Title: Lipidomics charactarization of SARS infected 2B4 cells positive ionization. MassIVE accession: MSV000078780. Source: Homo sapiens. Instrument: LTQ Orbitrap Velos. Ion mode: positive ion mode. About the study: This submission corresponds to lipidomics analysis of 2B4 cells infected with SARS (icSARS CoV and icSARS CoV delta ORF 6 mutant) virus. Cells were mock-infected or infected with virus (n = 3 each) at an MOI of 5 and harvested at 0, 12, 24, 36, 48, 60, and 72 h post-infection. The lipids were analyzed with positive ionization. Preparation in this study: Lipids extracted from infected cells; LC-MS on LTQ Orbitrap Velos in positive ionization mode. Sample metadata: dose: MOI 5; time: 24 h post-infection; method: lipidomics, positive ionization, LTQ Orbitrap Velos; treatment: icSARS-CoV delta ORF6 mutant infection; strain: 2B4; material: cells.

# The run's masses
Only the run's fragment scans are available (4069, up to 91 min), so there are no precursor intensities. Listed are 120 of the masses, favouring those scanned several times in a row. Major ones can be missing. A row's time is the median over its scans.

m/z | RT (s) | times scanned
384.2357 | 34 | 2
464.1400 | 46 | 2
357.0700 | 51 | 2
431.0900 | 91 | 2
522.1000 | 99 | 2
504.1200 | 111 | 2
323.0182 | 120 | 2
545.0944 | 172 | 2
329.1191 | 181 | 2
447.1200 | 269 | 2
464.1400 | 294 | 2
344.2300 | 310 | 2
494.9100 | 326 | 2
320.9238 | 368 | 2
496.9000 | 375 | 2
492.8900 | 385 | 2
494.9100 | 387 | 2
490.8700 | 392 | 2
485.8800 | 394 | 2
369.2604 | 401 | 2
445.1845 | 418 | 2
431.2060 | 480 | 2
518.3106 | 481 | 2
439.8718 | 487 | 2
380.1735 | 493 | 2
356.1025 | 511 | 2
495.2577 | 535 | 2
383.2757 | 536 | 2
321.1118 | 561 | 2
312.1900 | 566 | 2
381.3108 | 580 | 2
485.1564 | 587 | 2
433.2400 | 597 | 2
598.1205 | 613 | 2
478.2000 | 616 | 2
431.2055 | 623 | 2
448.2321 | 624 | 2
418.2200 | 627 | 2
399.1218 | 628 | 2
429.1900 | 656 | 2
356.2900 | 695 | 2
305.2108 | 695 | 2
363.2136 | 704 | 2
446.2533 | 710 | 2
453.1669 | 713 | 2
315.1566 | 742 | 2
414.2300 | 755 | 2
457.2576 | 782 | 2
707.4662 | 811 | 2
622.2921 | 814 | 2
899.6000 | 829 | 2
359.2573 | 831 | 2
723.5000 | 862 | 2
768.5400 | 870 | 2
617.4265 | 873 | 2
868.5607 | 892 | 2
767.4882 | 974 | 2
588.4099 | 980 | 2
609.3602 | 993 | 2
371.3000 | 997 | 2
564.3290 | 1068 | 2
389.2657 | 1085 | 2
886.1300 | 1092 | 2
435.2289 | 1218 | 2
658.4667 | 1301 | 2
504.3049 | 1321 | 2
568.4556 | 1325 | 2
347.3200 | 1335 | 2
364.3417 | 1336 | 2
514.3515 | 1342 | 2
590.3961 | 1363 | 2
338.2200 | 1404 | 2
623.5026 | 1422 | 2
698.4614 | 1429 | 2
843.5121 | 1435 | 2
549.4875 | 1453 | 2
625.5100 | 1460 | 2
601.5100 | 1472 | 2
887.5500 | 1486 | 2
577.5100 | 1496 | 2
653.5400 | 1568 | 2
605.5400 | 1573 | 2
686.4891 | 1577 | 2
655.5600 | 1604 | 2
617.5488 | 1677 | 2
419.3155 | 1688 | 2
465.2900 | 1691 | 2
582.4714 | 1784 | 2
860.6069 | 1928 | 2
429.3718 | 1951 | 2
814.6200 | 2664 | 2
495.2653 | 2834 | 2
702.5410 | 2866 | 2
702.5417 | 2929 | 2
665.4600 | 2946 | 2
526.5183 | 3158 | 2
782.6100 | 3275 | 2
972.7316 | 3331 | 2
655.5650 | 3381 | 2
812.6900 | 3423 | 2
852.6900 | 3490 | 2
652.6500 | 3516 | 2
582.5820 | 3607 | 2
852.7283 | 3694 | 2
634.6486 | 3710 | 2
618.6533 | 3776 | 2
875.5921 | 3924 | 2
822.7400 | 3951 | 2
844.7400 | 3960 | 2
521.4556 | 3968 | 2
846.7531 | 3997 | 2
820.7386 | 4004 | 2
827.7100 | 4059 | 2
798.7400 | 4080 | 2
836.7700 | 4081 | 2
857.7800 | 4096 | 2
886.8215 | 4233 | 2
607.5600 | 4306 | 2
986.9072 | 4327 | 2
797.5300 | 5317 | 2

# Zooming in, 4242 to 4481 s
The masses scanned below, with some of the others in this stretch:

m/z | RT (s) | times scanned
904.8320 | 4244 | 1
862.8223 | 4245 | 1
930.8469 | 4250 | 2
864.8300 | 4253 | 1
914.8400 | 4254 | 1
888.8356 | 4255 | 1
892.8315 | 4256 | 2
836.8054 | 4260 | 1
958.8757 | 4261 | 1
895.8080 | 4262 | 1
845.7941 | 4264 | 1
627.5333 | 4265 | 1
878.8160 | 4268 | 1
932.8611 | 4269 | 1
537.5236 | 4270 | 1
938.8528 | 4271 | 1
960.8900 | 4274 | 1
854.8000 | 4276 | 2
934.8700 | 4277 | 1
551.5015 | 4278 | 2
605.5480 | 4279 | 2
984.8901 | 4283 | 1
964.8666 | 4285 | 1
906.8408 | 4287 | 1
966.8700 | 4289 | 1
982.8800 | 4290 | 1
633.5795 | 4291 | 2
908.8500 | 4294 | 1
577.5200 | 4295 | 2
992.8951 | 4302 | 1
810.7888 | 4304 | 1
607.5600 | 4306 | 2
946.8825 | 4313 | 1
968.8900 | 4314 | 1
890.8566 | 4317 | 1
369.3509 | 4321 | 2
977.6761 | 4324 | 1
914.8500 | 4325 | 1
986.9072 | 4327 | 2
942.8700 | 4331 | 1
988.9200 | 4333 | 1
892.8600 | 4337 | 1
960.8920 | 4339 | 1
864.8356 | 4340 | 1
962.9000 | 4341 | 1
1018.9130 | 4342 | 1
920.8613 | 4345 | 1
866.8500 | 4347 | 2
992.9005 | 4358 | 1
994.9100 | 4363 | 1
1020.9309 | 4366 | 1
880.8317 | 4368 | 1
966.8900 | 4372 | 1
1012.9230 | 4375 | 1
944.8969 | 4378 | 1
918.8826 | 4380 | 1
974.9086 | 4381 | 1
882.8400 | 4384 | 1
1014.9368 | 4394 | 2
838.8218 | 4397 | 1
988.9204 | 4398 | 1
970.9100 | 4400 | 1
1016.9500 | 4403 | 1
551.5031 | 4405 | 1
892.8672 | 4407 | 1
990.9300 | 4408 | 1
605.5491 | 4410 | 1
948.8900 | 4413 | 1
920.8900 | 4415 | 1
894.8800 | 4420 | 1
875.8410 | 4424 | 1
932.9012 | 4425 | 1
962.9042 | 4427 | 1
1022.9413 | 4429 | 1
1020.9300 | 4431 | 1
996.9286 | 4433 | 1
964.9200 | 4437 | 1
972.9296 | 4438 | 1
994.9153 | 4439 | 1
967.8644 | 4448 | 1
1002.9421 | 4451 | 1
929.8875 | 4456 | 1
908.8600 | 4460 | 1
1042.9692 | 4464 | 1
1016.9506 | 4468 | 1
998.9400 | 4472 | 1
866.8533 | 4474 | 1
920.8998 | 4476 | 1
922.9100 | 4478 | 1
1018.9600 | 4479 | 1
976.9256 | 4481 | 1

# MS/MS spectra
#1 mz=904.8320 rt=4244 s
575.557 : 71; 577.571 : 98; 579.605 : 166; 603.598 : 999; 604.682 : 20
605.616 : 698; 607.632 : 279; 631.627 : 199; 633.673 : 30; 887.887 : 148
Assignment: Best ion formula, uncertain: C57H110NO6+.

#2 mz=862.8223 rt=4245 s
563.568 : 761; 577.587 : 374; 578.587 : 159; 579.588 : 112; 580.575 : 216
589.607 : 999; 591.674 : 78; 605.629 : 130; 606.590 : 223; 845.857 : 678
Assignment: Best ion formula, uncertain: C55H108NO5+. A better scan would help confirm this.

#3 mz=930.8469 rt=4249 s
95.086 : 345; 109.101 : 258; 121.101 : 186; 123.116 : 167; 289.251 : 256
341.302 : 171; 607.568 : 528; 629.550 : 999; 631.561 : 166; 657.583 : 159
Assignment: [M+NH4]+ of TG 56:3, C59H108O6 (rule-based lipid annotation).

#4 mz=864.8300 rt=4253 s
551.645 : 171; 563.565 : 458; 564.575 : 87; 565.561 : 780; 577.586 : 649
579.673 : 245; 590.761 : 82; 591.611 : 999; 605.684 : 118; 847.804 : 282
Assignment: Losses from the precursor: NH3 to 847.804. Best ion formula, uncertain: C55H108NO5+. The selected precursor is its M+2 isotope peak.

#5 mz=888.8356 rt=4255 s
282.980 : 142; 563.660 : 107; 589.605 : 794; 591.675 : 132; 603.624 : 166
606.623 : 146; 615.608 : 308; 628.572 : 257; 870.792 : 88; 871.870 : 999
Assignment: Best ion formula, uncertain: C57H110NO5+. A better scan would help confirm this.

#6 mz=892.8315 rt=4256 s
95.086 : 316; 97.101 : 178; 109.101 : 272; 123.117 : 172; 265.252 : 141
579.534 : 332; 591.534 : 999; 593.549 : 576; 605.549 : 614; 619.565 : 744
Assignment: Fragment formulas: 619.565 C40H75O4+, 605.549 C39H73O4+, 593.549 C38H73O4+, 591.534 C38H71O4+, 579.534 C37H71O4+, 95.086 C7H11+. Lipid: TG 53:1 (C56H106O6, [M+NH4]+). Sum composition; the individual chains are not resolved.

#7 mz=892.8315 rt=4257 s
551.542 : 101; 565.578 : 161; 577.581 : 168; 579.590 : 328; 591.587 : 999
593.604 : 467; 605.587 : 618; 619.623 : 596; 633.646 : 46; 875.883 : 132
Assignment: Ion formula C56H110NO6+; adduct and structure open. A better scan would help confirm this.

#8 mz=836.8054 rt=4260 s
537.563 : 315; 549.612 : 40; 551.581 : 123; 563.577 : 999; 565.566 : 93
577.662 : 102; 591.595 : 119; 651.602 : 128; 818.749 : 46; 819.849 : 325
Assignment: Assigned product ions: 577.662 C41H85+, 563.577 C38H75O2+. C53H106NO5+; most likely C53H102O5 as [M+NH4]+. No structure assigned.

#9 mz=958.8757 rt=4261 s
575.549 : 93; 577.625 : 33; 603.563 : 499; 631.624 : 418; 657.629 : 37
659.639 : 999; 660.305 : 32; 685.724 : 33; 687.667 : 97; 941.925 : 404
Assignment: Best ion formula, uncertain: C61H116NO6+. A better scan would help confirm this.

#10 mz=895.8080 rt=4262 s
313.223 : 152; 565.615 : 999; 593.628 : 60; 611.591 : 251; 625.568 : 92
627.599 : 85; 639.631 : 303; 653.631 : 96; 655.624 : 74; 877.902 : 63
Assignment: Ion formula C59H107O5+; adduct and structure open. A better scan would help confirm this.

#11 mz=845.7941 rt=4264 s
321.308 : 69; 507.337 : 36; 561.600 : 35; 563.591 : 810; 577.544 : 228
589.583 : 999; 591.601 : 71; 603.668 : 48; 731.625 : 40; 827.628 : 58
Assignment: Best ion formula, uncertain: C55H105O5+. A better scan would help confirm this. Much of the strong signal is not assigned to this ion.

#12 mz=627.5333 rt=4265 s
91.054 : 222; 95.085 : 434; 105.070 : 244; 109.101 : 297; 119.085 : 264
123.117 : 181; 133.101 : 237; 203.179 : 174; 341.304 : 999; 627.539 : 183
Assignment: Assigned product ions: 341.304 C21H41O3+, 133.101 C10H13+, 119.085 C9H11+, 109.101 C8H13+, 105.070 C8H9+, 95.085 C7H11+. C41H71O4+; most likely C41H72O5 as [M+H-H2O]+. No structure assigned. Likely class: Glycerolipids.

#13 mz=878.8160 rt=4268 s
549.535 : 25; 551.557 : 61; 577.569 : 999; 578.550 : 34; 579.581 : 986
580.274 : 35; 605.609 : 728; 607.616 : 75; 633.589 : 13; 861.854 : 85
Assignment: Ion formula C55H108NO6+; adduct and structure open. A better scan would help confirm this.

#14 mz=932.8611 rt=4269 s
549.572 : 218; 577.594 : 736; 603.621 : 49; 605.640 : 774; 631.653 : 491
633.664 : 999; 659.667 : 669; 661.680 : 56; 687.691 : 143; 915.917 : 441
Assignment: Ion formula C59H114NO6+; adduct and structure open. A better scan would help confirm this.

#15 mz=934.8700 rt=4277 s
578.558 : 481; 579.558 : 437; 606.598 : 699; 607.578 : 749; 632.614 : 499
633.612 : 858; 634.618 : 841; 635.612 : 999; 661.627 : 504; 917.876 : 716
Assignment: Best ion formula, uncertain: C59H114NO6+. The selected precursor is its M+2 isotope peak.

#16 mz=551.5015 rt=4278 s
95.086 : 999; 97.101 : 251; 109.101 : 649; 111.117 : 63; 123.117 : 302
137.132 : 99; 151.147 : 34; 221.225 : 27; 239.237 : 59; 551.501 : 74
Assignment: Ion formula C35H67O4+; adduct and structure open. Likely class: Glycerolipids.

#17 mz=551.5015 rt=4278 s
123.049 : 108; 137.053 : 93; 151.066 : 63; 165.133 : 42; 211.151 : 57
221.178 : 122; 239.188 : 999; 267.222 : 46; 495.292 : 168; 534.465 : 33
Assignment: Ion formula C35H67O4+; adduct and structure open. A better scan would help confirm this.

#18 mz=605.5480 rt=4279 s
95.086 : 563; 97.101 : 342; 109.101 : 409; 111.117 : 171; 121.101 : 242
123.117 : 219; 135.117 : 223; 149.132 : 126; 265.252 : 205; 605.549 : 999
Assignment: C39H73O4+; most likely C39H74O5 as [M+H-H2O]+. No structure assigned. Likely class: Glycerolipids.

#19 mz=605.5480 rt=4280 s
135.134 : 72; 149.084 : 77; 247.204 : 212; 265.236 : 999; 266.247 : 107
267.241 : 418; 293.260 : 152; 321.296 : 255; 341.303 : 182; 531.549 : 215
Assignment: Losses from the precursor: C2H2O3 to 531.549. Ion formula C39H73O4+; adduct and structure open. A better scan would help confirm this. Much of the strong signal is not assigned to this ion.

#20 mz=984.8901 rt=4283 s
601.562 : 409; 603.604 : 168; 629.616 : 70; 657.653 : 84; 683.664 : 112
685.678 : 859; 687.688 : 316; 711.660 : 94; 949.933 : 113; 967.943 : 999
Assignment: Best ion formula, uncertain: C63H118NO6+. A better scan would help confirm this.

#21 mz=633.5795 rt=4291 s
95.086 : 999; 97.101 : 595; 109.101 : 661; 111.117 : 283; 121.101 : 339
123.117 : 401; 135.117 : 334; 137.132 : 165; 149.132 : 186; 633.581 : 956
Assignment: Fragment formulas: 109.101 C8H13+, 97.101 C7H13+, 95.086 C7H11+. Best ion formula, uncertain: C41H77O4+.

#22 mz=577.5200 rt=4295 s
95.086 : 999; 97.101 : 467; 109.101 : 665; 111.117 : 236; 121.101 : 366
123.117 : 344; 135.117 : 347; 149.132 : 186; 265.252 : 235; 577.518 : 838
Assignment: Ion formula C37H69O4+; adduct and structure open. Likely class: Glycerolipids.

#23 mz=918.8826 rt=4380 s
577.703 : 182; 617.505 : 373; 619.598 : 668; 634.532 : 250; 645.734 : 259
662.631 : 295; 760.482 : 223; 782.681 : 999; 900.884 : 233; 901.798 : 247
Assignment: Best ion formula, uncertain: C59H116NO5+.

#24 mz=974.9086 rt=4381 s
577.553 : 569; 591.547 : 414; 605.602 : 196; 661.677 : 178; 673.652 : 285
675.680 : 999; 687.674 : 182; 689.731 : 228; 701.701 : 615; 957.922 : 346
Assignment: Best ion formula, uncertain: C62H120NO6+.

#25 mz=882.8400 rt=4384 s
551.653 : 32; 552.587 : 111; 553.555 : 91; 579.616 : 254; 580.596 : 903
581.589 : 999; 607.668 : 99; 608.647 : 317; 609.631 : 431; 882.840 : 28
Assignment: Best ion formula, uncertain: C55H110NO6+. The selected precursor is its M+2 isotope peak.

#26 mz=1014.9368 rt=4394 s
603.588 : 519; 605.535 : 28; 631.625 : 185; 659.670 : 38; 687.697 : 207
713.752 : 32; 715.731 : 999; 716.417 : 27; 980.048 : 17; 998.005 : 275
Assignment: Best ion formula, uncertain: C65H124NO6+.

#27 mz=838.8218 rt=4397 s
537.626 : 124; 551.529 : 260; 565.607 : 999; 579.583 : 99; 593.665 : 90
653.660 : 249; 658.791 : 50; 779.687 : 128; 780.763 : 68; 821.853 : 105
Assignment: Best ion formula, uncertain: C53H108NO5+. A better scan would help confirm this. Much of the strong signal is not assigned to this ion.

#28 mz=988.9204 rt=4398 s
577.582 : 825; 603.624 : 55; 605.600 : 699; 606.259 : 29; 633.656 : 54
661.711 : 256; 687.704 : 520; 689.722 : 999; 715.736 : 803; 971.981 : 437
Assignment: Best ion formula, uncertain: C63H122NO6+. A better scan would help confirm this.

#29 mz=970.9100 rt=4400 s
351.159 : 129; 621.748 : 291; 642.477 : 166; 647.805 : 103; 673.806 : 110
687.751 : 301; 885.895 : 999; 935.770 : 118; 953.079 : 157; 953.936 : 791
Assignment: Best ion formula, uncertain: C63H120NO5+. A better scan would help confirm this.

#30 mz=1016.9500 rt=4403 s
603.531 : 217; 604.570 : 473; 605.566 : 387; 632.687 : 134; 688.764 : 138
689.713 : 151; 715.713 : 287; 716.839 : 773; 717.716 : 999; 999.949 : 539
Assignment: Best ion formula, uncertain: C65H124NO6+. The selected precursor is its M+2 isotope peak.

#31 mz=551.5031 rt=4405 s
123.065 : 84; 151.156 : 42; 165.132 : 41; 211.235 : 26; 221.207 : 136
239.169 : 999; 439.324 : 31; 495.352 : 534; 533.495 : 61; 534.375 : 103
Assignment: Best ion formula, uncertain: C35H67O4+.

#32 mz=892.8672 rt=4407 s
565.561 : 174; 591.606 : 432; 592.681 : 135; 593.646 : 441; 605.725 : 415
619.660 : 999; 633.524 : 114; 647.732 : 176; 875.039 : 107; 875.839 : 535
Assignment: Losses from the precursor: NH3 to 875.839. Fragment formulas: 875.839 C57H111O5+, 591.606 C40H79O2+. Best ion formula, uncertain: C57H114NO5+.

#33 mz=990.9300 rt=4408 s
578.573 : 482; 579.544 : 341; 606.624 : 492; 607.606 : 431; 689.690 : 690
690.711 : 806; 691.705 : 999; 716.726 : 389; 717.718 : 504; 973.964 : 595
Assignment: Best ion formula, uncertain: C63H122NO6+. The selected precursor is its M+2 isotope peak.

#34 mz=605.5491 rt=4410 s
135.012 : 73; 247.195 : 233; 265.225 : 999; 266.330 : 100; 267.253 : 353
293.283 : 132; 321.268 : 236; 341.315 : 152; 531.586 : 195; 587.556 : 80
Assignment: Ion formula C39H73O4+; adduct and structure open. A better scan would help confirm this. Much of the strong signal is not assigned to this ion.

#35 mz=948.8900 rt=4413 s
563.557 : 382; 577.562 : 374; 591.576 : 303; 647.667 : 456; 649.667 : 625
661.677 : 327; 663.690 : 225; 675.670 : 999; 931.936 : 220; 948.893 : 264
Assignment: Best ion formula, uncertain: C60H118NO6+. A better scan would help confirm this.

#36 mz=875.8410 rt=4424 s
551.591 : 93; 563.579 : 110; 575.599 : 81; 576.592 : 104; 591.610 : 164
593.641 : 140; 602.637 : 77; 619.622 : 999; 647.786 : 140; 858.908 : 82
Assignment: Ion formula C57H111O5+; adduct and structure open. A better scan would help confirm this.

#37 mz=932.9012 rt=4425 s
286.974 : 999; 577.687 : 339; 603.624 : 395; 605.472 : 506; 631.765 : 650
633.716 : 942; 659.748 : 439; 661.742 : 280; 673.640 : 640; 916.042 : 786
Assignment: Best ion formula, uncertain: C60H118NO5+. A better scan would help confirm this.

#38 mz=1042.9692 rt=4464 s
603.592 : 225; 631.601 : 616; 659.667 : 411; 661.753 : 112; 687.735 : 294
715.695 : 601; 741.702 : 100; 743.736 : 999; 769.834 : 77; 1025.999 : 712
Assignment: Best ion formula, uncertain: C67H128NO6+. A better scan would help confirm this.

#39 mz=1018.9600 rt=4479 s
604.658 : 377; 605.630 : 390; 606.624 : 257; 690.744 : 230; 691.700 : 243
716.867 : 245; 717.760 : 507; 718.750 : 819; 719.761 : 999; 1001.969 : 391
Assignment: Ion formula C65H126NO6+; adduct and structure open. The selected precursor is its M+2 isotope peak.

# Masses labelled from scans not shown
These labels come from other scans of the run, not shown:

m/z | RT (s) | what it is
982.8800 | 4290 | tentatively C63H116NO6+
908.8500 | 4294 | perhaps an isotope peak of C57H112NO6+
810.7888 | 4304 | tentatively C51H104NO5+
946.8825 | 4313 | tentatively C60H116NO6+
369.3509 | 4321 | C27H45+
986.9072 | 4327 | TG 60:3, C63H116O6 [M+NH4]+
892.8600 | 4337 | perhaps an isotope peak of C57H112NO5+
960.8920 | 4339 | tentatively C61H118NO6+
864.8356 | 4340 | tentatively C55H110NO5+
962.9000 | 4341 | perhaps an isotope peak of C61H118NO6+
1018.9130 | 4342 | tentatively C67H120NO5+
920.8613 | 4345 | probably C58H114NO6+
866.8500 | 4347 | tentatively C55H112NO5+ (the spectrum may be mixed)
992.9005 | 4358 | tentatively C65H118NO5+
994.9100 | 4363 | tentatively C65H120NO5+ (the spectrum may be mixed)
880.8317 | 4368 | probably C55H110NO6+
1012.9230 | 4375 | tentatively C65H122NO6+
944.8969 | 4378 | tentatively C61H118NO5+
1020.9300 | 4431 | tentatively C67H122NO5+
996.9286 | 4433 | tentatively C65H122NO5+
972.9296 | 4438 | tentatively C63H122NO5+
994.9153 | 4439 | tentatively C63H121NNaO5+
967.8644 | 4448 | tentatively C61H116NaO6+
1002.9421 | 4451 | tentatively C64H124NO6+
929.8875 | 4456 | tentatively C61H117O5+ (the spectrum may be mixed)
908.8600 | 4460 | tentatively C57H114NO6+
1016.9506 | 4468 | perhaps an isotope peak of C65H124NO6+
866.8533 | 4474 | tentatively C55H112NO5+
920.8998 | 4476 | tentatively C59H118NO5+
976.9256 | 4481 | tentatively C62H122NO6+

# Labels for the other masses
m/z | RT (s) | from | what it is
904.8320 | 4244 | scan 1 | tentatively C57H110NO6+
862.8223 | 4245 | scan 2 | tentatively C55H108NO5+
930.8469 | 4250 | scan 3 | TG 56:3, C59H108O6 [M+NH4]+
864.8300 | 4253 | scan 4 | perhaps an isotope peak of C55H108NO5+
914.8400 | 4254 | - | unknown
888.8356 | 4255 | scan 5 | tentatively C57H110NO5+
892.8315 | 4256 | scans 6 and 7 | TG 53:1, C56H106O6 [M+NH4]+
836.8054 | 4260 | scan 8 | probably C53H102O5 [M+NH4]+
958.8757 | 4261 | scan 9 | tentatively C61H116NO6+
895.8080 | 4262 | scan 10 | probably C59H107O5+
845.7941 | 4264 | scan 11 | tentatively C55H105O5+ (the spectrum may be mixed)
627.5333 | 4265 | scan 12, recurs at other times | probably C41H72O5 [M+H-H2O]+ (perhaps background, or a peak's tail)
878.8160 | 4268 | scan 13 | probably C55H108NO6+
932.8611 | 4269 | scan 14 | probably C59H114NO6+
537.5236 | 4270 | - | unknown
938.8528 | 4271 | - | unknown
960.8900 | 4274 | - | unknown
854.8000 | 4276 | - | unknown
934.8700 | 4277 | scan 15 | perhaps an isotope peak of C59H114NO6+
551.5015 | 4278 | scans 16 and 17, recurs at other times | C35H67O4+ (perhaps background, or a peak's tail)
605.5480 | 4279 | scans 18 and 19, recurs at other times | probably C39H74O5 [M+H-H2O]+ (perhaps background, or a peak's tail)
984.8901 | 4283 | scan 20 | tentatively C63H118NO6+
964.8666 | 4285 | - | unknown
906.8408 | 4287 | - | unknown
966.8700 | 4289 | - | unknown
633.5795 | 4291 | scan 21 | tentatively C41H77O4+
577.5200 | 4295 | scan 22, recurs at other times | C37H69O4+ (perhaps background, or a peak's tail)
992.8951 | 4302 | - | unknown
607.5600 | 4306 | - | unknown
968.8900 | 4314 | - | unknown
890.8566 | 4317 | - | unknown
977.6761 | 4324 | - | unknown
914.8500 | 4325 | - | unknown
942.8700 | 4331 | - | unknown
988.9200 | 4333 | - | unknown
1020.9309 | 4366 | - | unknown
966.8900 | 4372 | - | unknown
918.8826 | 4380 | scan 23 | tentatively C59H116NO5+
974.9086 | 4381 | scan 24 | tentatively C62H120NO6+
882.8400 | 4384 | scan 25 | perhaps an isotope peak of C55H110NO6+
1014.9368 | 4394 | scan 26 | tentatively C65H124NO6+
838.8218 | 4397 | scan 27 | tentatively C53H108NO5+ (the spectrum may be mixed)
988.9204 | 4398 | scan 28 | tentatively C63H122NO6+
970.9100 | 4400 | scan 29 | tentatively C63H120NO5+
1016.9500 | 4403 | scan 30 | perhaps an isotope peak of C65H124NO6+
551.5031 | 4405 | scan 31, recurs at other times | tentatively C35H67O4+ (perhaps background, or a peak's tail)
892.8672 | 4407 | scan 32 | tentatively C57H114NO5+
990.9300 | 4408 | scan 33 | perhaps an isotope peak of C63H122NO6+
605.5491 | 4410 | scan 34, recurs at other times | probably C39H73O4+ (the spectrum may be mixed) (perhaps background, or a peak's tail)
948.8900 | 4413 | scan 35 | tentatively C60H118NO6+
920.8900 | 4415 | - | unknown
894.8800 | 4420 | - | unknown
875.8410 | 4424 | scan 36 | probably C57H111O5+
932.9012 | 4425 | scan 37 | tentatively C60H118NO5+
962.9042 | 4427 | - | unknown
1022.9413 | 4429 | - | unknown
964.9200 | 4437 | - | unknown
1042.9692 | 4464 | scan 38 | tentatively C67H128NO6+
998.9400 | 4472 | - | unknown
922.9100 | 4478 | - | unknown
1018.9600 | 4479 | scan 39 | perhaps an isotope peak of C65H126NO6+